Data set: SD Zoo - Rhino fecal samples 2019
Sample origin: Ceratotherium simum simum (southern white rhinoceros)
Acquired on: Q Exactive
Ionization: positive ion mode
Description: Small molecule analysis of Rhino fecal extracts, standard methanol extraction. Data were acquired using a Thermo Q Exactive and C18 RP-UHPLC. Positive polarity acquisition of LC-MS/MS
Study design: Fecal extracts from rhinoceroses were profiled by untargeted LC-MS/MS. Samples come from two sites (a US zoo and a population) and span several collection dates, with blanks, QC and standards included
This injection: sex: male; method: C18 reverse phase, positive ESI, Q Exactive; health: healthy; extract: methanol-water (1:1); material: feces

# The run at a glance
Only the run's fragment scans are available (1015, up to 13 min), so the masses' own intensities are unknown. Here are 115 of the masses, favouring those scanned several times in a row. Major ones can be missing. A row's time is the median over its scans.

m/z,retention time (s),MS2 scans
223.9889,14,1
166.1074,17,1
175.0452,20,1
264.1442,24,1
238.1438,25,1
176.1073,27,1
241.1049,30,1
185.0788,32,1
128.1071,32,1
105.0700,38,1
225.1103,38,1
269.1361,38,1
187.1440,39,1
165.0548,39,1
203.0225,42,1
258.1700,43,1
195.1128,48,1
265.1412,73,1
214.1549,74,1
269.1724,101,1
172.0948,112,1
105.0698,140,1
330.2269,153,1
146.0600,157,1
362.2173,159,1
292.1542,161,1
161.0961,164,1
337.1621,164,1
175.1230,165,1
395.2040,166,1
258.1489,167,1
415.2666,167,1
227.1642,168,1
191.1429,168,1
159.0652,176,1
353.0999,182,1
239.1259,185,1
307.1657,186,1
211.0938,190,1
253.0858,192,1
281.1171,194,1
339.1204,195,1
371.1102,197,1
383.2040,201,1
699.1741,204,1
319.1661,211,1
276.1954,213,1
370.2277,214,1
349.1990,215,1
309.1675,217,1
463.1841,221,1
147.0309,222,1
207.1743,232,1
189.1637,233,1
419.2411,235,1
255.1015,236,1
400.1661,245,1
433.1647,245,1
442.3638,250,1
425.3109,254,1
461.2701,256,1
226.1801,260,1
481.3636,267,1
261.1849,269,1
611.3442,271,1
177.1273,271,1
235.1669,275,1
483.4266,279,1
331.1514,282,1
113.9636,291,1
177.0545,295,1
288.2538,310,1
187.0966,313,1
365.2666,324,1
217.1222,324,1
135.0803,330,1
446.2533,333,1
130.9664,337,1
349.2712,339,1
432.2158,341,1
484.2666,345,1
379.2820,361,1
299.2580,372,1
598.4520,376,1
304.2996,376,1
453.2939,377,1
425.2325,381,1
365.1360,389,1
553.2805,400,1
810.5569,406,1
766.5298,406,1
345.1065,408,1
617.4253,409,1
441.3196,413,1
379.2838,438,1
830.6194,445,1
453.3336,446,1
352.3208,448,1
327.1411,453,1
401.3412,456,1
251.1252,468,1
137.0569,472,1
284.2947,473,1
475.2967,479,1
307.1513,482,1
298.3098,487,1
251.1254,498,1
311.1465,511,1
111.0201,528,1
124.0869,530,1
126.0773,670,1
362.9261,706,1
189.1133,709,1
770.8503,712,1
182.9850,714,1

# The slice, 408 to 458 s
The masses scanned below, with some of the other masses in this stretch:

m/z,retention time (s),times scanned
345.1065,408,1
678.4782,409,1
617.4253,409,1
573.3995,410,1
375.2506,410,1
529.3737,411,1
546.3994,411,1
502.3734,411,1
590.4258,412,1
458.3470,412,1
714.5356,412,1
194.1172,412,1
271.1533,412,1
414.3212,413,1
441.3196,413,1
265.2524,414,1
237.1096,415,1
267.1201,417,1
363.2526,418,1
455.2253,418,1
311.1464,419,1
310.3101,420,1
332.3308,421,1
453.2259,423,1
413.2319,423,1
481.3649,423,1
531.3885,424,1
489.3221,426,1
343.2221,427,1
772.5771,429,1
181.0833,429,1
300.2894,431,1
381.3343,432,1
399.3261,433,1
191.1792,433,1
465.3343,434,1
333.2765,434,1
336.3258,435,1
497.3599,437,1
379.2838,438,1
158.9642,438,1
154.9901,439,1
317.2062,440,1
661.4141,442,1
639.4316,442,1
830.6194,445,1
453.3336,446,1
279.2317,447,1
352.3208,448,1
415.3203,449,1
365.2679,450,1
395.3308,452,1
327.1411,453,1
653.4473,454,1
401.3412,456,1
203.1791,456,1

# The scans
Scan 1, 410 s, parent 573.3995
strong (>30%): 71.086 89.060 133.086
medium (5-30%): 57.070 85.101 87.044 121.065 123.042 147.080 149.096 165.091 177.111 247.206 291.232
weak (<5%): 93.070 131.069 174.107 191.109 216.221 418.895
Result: [M+H]+ of C31H56O9; a weak lead is CCCCCCCCCc1ccc(OCCOCCOCCOCCOCCOCCOCCOCCO)cc1 or something close to it.
Ranked candidates for C31H56O9 [M+H]+:
- CCCCCCCCCc1ccc(OCCOCCOCCOCCOCCOCCOCCOCCO)cc1, p=36%
- CCCCCCC(C)(C)c1ccc(OCCOCCOCCOCCOCCOCCOCCOCCO)cc1, p=4%
- CCCCC(CCCC)c1ccc(OCCOCCOCCOCCOCCOCCOCCOCCO)cc1, p=3%
- not listed, p=57%
Peaks:
- 291.232 C19H31O2+
- 247.206 C17H27O+
- 165.091 C10H13O2+
- 149.096 C10H13O+
- 147.080 C10H11O+
- 121.065 C8H9O+
- 93.070 C7H9+
- 87.044 C4H7O2+
- 85.101 C6H13+
- 71.086 C5H11+
- 57.070 C4H9+

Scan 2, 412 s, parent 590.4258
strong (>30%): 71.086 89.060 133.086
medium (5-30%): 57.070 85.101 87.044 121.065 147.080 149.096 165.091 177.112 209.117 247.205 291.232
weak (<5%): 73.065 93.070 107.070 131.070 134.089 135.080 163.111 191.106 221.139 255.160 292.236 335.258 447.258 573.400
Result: Comes out with scan 1, and together they fit one molecule, C31H56O9, as [M+H]+ there and [M+NH4]+ here. [M+NH4]+ of C31H56O9; a weak lead is CCCCCCCCCc1ccc(OCCOCCOCCOCCOCCOCCOCCOCCO)cc1 or something close to it. Class: Phenol ethers.
Ranked candidates for C31H56O9 [M+NH4]+:
- CCCCCCCCCc1ccc(OCCOCCOCCOCCOCCOCCOCCOCCO)cc1, p=30%
- CCCCCCC(C)(C)c1ccc(OCCOCCOCCOCCOCCOCCOCCOCCO)cc1, p=20%
- not listed, p=50%
Peaks:
- 447.258 C22H39O9+
- 291.232 C19H31O2+
- 247.205 C17H27O+
- 209.117 C12H17O3+
- 165.091 C10H13O2+
- 149.096 C10H13O+
- 147.080 C10H11O+
- 131.070 C6H11O3+
- 121.065 C8H9O+
- 87.044 C4H7O2+
- 85.101 C6H13+
- 71.086 C5H11+
- 57.070 C4H9+

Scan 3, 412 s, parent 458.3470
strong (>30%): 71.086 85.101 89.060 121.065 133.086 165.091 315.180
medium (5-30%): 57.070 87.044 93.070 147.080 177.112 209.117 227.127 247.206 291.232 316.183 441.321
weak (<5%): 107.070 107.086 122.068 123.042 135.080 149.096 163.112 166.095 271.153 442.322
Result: Ion C25H48NO6+, likely [M+NH4]+ of C25H44O6; structure open.
Ranked candidates for C25H44O6 [M+NH4]+:
- CCCCCCC(C)(C)c1ccc(OCCOCCOCCOCCOCCO)cc1, p=28%
- CCCCCCCCCc1ccc(OCCOCCOCCOCCOCCO)cc1, p=14%
- not listed, p=58%
Peaks:
- 441.321 C25H45O6+ (loss of NH3)
- 315.180 C16H27O6+
- 271.153 C14H23O5+
- 247.206 C17H27O+
- 227.127 C12H19O4+
- 209.117 C12H17O3+
- 165.091 C10H13O2+
- 147.080 C10H11O+
- 121.065 C8H9O+
- 93.070 C7H9+
- 87.044 C4H7O2+
- 85.101 C6H13+
- 71.086 C5H11+
- 57.070 C4H9+

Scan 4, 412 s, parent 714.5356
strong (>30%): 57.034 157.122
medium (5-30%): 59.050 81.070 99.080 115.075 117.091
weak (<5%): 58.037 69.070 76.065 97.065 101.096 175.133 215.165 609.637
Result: Ion formula probably C36H76NO12+.
Ranked candidates for C36H72O12 [M+NH4]+:
- C=CCOCC(C)OCC(C)OCC(C)OCC(C)OCC(C)OCC(C)OCC(C)OCC(C)OCC(C)OCC(C)OCC(C)O (in silico), p=14%
- not listed, p=86%
Peaks:
- 215.165 C12H23O3+
- 175.133 C9H19O3+
- 157.122 C9H17O2+
- 117.091 C6H13O2+
- 115.075 C6H11O2+
- 101.096 C6H13O+
- 99.080 C6H11O+
- 81.070 C6H9+
- 59.050 C3H7O+
- 57.034 C3H5O+

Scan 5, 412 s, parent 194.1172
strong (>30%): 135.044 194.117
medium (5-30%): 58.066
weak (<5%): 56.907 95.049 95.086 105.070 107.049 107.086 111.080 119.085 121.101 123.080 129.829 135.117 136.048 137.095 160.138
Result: [M]+ of C11H16NO2; best candidate, uncertain: (4-carboxyphenyl)methyl-trimethylazanium, C[N+](C)(C)Cc1ccc(C(=O)O)cc1.
Ranked candidates for C11H16NO2 [M]+:
- (4-carboxyphenyl)methyl-trimethylazanium, C[N+](C)(C)Cc1ccc(C(=O)O)cc1, p=56%
- (3-carboxyphenyl)methyl-trimethylazanium, C[N+](C)(C)Cc1cccc(C(=O)O)c1, p=6%
- not listed, p=38%
Peaks:
- 194.117 C11H16NO2+ (precursor)
- 135.044 C8H7O2+ (loss of C3H9N)
- 107.086 C8H11+ (loss of C3H5NO2)
- 107.049 C7H7O+ (loss of C4H9NO)
- 58.066 C3H8N+

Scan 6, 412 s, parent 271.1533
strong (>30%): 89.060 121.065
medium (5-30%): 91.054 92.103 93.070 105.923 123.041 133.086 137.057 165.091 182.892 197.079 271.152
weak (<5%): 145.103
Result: Likely 2-[2-[2-(2-phenoxyethoxy)ethoxy]ethoxy]ethanol, OCCOCCOCCOCCOc1ccccc1 (C14H22O5, [M+H]+).
Ranked candidates for C14H22O5 [M+H]+:
- 2-[2-[2-(2-phenoxyethoxy)ethoxy]ethoxy]ethanol, OCCOCCOCCOCCOc1ccccc1, p=75%
- not listed, p=25%
Peaks:
- 271.152 C14H23O5+ (precursor)
- 165.091 C10H13O2+
- 133.086 C6H13O3+
- 121.065 C8H9O+
- 93.070 C7H9+
- 91.054 C7H7+
- 89.060 C4H9O2+

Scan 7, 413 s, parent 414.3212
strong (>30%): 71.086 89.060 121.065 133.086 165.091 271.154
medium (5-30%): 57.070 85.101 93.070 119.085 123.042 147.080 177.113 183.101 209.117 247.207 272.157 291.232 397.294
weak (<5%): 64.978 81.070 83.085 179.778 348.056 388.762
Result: [M+NH4]+ of C23H40O5; a weak lead is nonoxynol 4, CCCCCCCCCc1ccc(OCCOCCOCCOCCO)cc1 or something close to it.
Peaks:
- 397.294 C23H41O5+ (loss of NH3)
- 271.154 C14H23O5+
- 209.117 C12H17O3+
- 183.101 C10H15O3+
- 165.091 C10H13O2+
- 147.080 C10H11O+
- 121.065 C8H9O+
- 119.085 C9H11+
- 93.070 C7H9+
- 85.101 C6H13+
- 71.086 C5H11+
- 57.070 C4H9+

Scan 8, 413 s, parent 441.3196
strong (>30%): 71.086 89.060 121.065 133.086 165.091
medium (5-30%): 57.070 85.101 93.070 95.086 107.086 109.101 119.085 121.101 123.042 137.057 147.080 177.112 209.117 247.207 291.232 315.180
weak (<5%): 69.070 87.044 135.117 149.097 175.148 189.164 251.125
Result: Comes out with scan 3, and the two masses fit one molecule, C25H44O6, as [M+NH4]+ there and [M+H]+ here. [M+H]+ of C25H44O6; a weak lead is CCCCCCCCCc1ccc(OCCOCCOCCOCCOCCO)cc1 or something close to it.
Ranked candidates for C25H44O6 [M+H]+:
- CCCCCCCCCc1ccc(OCCOCCOCCOCCOCCO)cc1, p=28%
- CCCCCCC(C)(C)c1ccc(OCCOCCOCCOCCOCCO)cc1, p=14%
- not listed, p=58%
Peaks:
- 315.180 C16H27O6+
- 291.232 C19H31O2+
- 247.207 C17H27O+
- 209.117 C12H17O3+
- 189.164 C14H21+
- 175.148 C13H19+
- 165.091 C10H13O2+
- 149.097 C10H13O+
- 147.080 C10H11O+
- 135.117 C10H15+
- 121.101 C9H13+
- 121.065 C8H9O+
- 119.085 C9H11+
- 109.101 C8H13+
- 107.086 C8H11+
- 95.086 C7H11+
- 93.070 C7H9+
- 87.044 C4H7O2+
- 85.101 C6H13+
- 71.086 C5H11+
- 69.070 C5H9+
- 57.070 C4H9+

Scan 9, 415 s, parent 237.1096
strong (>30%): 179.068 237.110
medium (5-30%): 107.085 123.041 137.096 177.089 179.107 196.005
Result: Ion C11H18NaO4+, likely [M+Na]+ of C11H18O4; structure open.
Peaks:
- 237.110 C11H18NaO4+ (precursor)
- 179.107 C11H15O2+
- 179.068 C8H12NaO3+ (loss of C3H6O)
- 177.089 C9H14NaO2+ (loss of C2H4O2)
- 137.096 C9H13O+
- 123.041 C5H8NaO2+
- 107.085 C8H11+

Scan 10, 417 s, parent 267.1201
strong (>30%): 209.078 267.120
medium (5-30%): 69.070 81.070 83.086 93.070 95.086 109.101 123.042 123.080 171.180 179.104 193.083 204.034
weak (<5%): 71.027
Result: Ion formula probably C12H20NaO5+.
Peaks:
- 267.120 C12H20NaO5+ (precursor)
- 209.078 C9H14NaO4+ (loss of C3H6O)
- 193.083 C9H14NaO3+ (loss of C3H6O2)
- 179.104 C9H16NaO2+ (loss of C3H4O3)
- 123.080 C8H11O+
- 123.042 C5H8NaO2+
- 109.101 C8H13+
- 95.086 C7H11+
- 93.070 C7H9+
- 83.086 C6H11+
- 81.070 C6H9+
- 69.070 C5H9+

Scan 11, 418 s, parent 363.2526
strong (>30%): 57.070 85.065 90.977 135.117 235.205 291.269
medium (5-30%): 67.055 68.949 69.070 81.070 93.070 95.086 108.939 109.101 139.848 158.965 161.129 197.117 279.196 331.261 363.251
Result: The ion is C22H35O4+. This scan alone may not settle the call.
Peaks:
- 363.251 C22H35O4+ (precursor)
- 291.269 C20H35O+ (loss of C2O3)
- 279.196 C17H27O3+ (loss of C5H8O)
- 235.205 C16H27O+
- 197.117 C11H17O3+
- 135.117 C10H15+
- 109.101 C8H13+
- 95.086 C7H11+
- 93.070 C7H9+
- 85.065 C5H9O+
- 81.070 C6H9+
- 69.070 C5H9+
- 67.055 C5H7+
- 57.070 C4H9+

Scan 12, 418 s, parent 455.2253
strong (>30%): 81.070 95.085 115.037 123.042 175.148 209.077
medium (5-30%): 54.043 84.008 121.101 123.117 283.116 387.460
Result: Fragments with one fitting formula: 123.117 C9H15+, 121.101 C9H13+, 95.085 C7H11+, 84.008 C3H2NO2+, 81.070 C6H9+. No confident formula. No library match.

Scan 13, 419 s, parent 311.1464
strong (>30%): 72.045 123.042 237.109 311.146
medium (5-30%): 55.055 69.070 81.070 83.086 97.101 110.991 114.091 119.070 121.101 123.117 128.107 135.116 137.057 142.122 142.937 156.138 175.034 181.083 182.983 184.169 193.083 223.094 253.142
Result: Ion C14H24NaO6+, likely [M+Na]+ of C14H24O6; structure open. This scan alone may not settle the call.
Peaks:
- 311.146 C14H24NaO6+ (precursor)
- 237.109 C11H18NaO4+ (loss of C3H6O2)
- 223.094 C10H16NaO4+ (loss of C4H8O2)
- 193.083 C9H14NaO3+
- 181.083 C8H14NaO3+
- 137.057 C6H10NaO2+
- 135.116 C10H15+
- 123.117 C9H15+
- 123.042 C5H8NaO2+
- 121.101 C9H13+
- 119.070 C5H11O3+
- 97.101 C7H13+
- 83.086 C6H11+
- 81.070 C6H9+
- 69.070 C5H9+
- 55.055 C4H7+

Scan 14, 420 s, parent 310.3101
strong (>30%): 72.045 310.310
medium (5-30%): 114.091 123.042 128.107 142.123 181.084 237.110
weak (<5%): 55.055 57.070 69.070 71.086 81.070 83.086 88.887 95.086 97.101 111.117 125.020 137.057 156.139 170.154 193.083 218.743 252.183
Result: Probably FA 18:1 amide of dimethylamine, C20H39NO, as [M+H]+.
Peaks:
- 310.310 C20H40NO+ (precursor)
- 170.154 C10H20NO+
- 156.139 C9H18NO+
- 142.123 C8H16NO+
- 128.107 C7H14NO+
- 114.091 C6H12NO+
- 111.117 C8H15+
- 97.101 C7H13+
- 95.086 C7H11+
- 83.086 C6H11+
- 81.070 C6H9+
- 72.045 C3H6NO+
- 71.086 C5H11+
- 69.070 C5H9+
- 57.070 C4H9+
- 55.055 C4H7+

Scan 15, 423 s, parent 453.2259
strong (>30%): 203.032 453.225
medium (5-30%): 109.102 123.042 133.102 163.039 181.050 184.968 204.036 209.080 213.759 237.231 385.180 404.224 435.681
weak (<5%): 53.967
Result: Ion formula probably C25H34NaO6+. This scan alone may not settle the call.
Peaks:
- 453.225 C25H34NaO6+ (precursor)
- 209.080 C11H13O4+
- 203.032 C9H8NaO4+
- 181.050 C9H9O4+
- 163.039 C9H7O3+
- 133.102 C10H13+
- 123.042 C5H8NaO2+
- 109.102 C8H13+

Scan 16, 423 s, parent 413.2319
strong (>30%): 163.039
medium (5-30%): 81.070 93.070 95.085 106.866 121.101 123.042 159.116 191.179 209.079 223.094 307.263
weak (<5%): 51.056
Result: The ion is C25H33O5+. This scan alone may not settle the call.
Peaks:
- 191.179 C14H23+
- 163.039 C9H7O3+
- 159.116 C12H15+
- 121.101 C9H13+
- 95.085 C7H11+
- 93.070 C7H9+
- 81.070 C6H9+

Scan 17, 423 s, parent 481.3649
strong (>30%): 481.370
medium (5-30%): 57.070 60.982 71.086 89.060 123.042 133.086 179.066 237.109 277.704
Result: Tentative formulas, best first: C25H54O6P+, score 0.57. The first would be C25H53O6P as [M+H]+. Assuming C25H54O6P+: fragments: 71.086 C5H11+, 57.070 C4H9+. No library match.

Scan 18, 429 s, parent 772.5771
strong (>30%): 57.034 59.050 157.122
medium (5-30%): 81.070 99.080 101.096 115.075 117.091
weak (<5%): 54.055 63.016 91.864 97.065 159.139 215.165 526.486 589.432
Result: Ion C39H82NO13+, likely [M+NH4]+ of C39H78O13; structure open.
Ranked candidates for C39H78O13 [M+NH4]+:
- C=CCOCC(C)OCC(C)OCC(C)OCC(C)OCC(C)OCC(C)OCC(C)OCC(C)OCC(C)OCC(C)OCC(C)OCC(C)O (in silico), p=13%
- C=CCOC(C)COC(C)COC(C)COC(C)COC(C)COC(C)COC(C)COC(C)COC(C)COC(C)COC(C)COC(C)CO (in silico), p=6%
- not listed, p=81%
Peaks:
- 215.165 C12H23O3+
- 157.122 C9H17O2+
- 117.091 C6H13O2+
- 115.075 C6H11O2+
- 101.096 C6H13O+
- 99.080 C6H11O+
- 97.065 C6H9O+
- 81.070 C6H9+
- 59.050 C3H7O+
- 57.034 C3H5O+

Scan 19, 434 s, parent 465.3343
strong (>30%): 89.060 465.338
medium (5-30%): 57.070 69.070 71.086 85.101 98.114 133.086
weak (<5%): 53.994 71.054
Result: Fragments with one fitting formula: 133.086 C6H13O3+, 89.060 C4H9O2+, 85.101 C6H13+, 71.086 C5H11+, 69.070 C5H9+, 57.070 C4H9+. Tentative formulas, best first: C24H50O6P+, score 0.37. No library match.

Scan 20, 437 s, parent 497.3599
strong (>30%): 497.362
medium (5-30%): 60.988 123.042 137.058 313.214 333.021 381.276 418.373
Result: Ion formula probably C30H50NaO4+.
Peaks:
- 497.362 C30H50NaO4+ (precursor)
- 381.276 C24H38NaO2+
- 313.214 C19H30NaO2+
- 137.058 C6H10NaO2+
- 123.042 C5H8NaO2+

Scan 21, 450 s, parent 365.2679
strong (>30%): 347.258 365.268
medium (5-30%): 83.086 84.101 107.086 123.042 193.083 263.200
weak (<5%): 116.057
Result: Ion formula probably C22H37O4+.
Peaks:
- 365.268 C22H37O4+ (precursor)
- 347.258 C22H35O3+ (loss of H2O)
- 263.200 C17H27O2+
- 107.086 C8H11+
- 83.086 C6H11+

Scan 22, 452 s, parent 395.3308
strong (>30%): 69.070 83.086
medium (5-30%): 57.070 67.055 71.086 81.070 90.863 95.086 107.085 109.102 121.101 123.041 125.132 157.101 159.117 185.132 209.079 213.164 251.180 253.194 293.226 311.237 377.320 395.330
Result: The ion is C28H43O+.
Peaks:
- 395.330 C28H43O+ (precursor)
- 377.320 C28H41+ (loss of H2O)
- 311.237 C22H31O+ (loss of C6H12)
- 293.226 C22H29+
- 253.194 C19H25+
- 251.180 C19H23+
- 213.164 C16H21+
- 185.132 C14H17+
- 159.117 C12H15+
- 157.101 C12H13+
- 125.132 C9H17+
- 121.101 C9H13+
- 109.102 C8H13+
- 107.085 C8H11+
- 95.086 C7H11+
- 83.086 C6H11+
- 81.070 C6H9+
- 71.086 C5H11+
- 69.070 C5H9+
- 67.055 C5H7+
- 57.070 C4H9+

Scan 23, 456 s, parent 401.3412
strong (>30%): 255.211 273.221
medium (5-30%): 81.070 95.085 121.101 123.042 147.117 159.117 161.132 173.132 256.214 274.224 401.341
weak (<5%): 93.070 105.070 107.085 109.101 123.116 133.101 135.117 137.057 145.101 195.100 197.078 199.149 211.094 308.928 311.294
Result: Ion C27H45O2+, likely [M+H]+ of C27H44O2; structure open.
Ranked candidates:
- C=C(C)CCC1OC2CC3C4CCC5CC(O)CCC5(C)C4CCC3(C)C2C1C as [M+H]+, p=28%
- CC(CO)CCC1OC2CC3C4CCC5CC(O)CCC5(C)C4CCC3(C)C2C1C as [M+H-H2O]+, p=6%
- CC(CO)CCC1OC2CC3C4CC=C5CCCCC5(C)C4CCC3(C)C2C1C as [M+H]+, p=5%
- Sapogenins, CC1CCC2(OC1)OC1CC3C4CCC5CCCCC5(C)C4CCC3(C)C1C2C as [M+H]+, p=4%
- not listed, p=57%
Peaks:
- 401.341 C27H45O2+ (precursor)
- 273.221 C19H29O+
- 255.211 C19H27+
- 173.132 C13H17+
- 161.132 C12H17+
- 159.117 C12H15+
- 147.117 C11H15+
- 145.101 C11H13+
- 133.101 C10H13+
- 121.101 C9H13+
- 95.085 C7H11+
- 81.070 C6H9+

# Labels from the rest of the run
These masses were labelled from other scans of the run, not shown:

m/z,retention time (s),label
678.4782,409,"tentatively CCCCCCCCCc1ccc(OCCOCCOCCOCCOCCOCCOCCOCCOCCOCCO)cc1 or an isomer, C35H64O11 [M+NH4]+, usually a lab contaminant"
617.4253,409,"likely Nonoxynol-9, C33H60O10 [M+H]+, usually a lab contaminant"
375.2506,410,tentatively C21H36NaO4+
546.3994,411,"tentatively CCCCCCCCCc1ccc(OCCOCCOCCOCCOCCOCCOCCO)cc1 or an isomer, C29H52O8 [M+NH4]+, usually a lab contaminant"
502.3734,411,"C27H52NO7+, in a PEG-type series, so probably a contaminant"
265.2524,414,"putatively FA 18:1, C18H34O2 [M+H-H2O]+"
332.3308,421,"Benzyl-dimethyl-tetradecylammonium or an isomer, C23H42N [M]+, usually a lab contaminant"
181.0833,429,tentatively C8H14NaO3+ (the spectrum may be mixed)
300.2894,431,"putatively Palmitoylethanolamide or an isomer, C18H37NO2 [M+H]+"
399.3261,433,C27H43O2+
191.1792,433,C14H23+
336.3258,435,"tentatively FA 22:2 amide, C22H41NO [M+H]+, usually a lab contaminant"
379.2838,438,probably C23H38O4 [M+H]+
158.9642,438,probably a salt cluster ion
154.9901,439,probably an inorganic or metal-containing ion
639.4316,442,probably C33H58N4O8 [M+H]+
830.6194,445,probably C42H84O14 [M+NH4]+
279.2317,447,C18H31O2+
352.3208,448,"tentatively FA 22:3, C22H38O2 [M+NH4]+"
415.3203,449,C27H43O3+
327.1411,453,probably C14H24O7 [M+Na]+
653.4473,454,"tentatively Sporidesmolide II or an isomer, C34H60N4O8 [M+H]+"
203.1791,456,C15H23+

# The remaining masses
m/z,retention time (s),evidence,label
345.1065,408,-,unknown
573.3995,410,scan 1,"tentatively CCCCCCCCCc1ccc(OCCOCCOCCOCCOCCOCCOCCOCCO)cc1 or an isomer, C31H56O9 [M+H]+, usually a lab contaminant"
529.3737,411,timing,"probably [M+H]+ of the molecule that gives 546.3994 (tentatively CCCCCCCCCc1ccc(OCCOCCOCCOCCOCCOCCOCCO)cc1 or an isomer), usually a lab contaminant"
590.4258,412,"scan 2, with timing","probably [M+NH4]+ of the molecule that gives 573.3995 (tentatively CCCCCCCCCc1ccc(OCCOCCOCCOCCOCCOCCOCCOCCO)cc1 or an isomer), usually a lab contaminant"
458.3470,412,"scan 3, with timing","probably [M+NH4]+ of the molecule that gives 441.3196 (tentatively CCCCCCCCCc1ccc(OCCOCCOCCOCCOCCO)cc1 or an isomer), usually a lab contaminant"
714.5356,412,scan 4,tentatively C36H76NO12+
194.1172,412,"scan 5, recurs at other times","tentatively (4-carboxyphenyl)methyl-trimethylazanium, C11H16NO2 [M]+, usually a lab contaminant (perhaps background, or a peak's tail)"
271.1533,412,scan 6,"likely 2-[2-[2-(2-phenoxyethoxy)ethoxy]ethoxy]ethanol, C14H22O5 [M+H]+, usually a lab contaminant"
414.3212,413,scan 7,"tentatively nonoxynol 4 or an isomer, C23H40O5 [M+NH4]+, usually a lab contaminant"
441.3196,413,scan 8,"tentatively CCCCCCCCCc1ccc(OCCOCCOCCOCCOCCO)cc1 or an isomer, C25H44O6 [M+H]+, usually a lab contaminant"
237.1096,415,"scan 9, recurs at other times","probably C11H18O4 [M+Na]+ (perhaps background, or a peak's tail)"
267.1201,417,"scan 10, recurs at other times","tentatively C12H20NaO5+ (perhaps background, or a peak's tail)"
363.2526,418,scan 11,probably C22H35O4+
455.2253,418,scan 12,unknown
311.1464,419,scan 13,probably C14H24O6 [M+Na]+
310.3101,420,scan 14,"likely FA 18:1 amide of dimethylamine, C20H39NO [M+H]+, usually a lab contaminant"
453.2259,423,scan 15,tentatively C25H34NaO6+
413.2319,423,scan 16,probably C25H33O5+
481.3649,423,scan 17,unknown
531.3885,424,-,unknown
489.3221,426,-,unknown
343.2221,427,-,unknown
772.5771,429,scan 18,probably C39H78O13 [M+NH4]+
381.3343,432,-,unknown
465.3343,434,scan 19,unknown
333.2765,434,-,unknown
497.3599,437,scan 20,tentatively C30H50NaO4+
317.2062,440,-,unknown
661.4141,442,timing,probably [M+Na]+ of the molecule that gives 639.4316 (C33H58N4O8)
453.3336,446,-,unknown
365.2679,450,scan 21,tentatively C22H37O4+
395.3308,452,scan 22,C28H43O+
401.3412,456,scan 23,probably C27H44O2 [M+H]+

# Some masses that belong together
- At 410 s, 2 masses probably come from one molecule, tentatively CCCCCCCCCc1ccc(OCCOCCOCCOCCOCCOCCOCCOCCO)cc1 or an isomer (C31H56O9), usually a lab contaminant: 573.3995 [M+H]+ and 590.4258 [M+NH4]+.
- At 411 s, 2 masses probably come from one molecule, tentatively CCCCCCCCCc1ccc(OCCOCCOCCOCCOCCOCCOCCO)cc1 or an isomer (C29H52O8), usually a lab contaminant: 546.3994 [M+NH4]+ and 529.3737 [M+H]+.
- At 413 s, 2 masses probably come from one molecule, tentatively CCCCCCCCCc1ccc(OCCOCCOCCOCCOCCO)cc1 or an isomer (C25H44O6), usually a lab contaminant: 441.3196 [M+H]+ and 458.3470 [M+NH4]+.
- At 442 s, 2 masses probably come from one molecule, C33H58N4O8: 639.4316 [M+H]+ and 661.4141 [M+Na]+.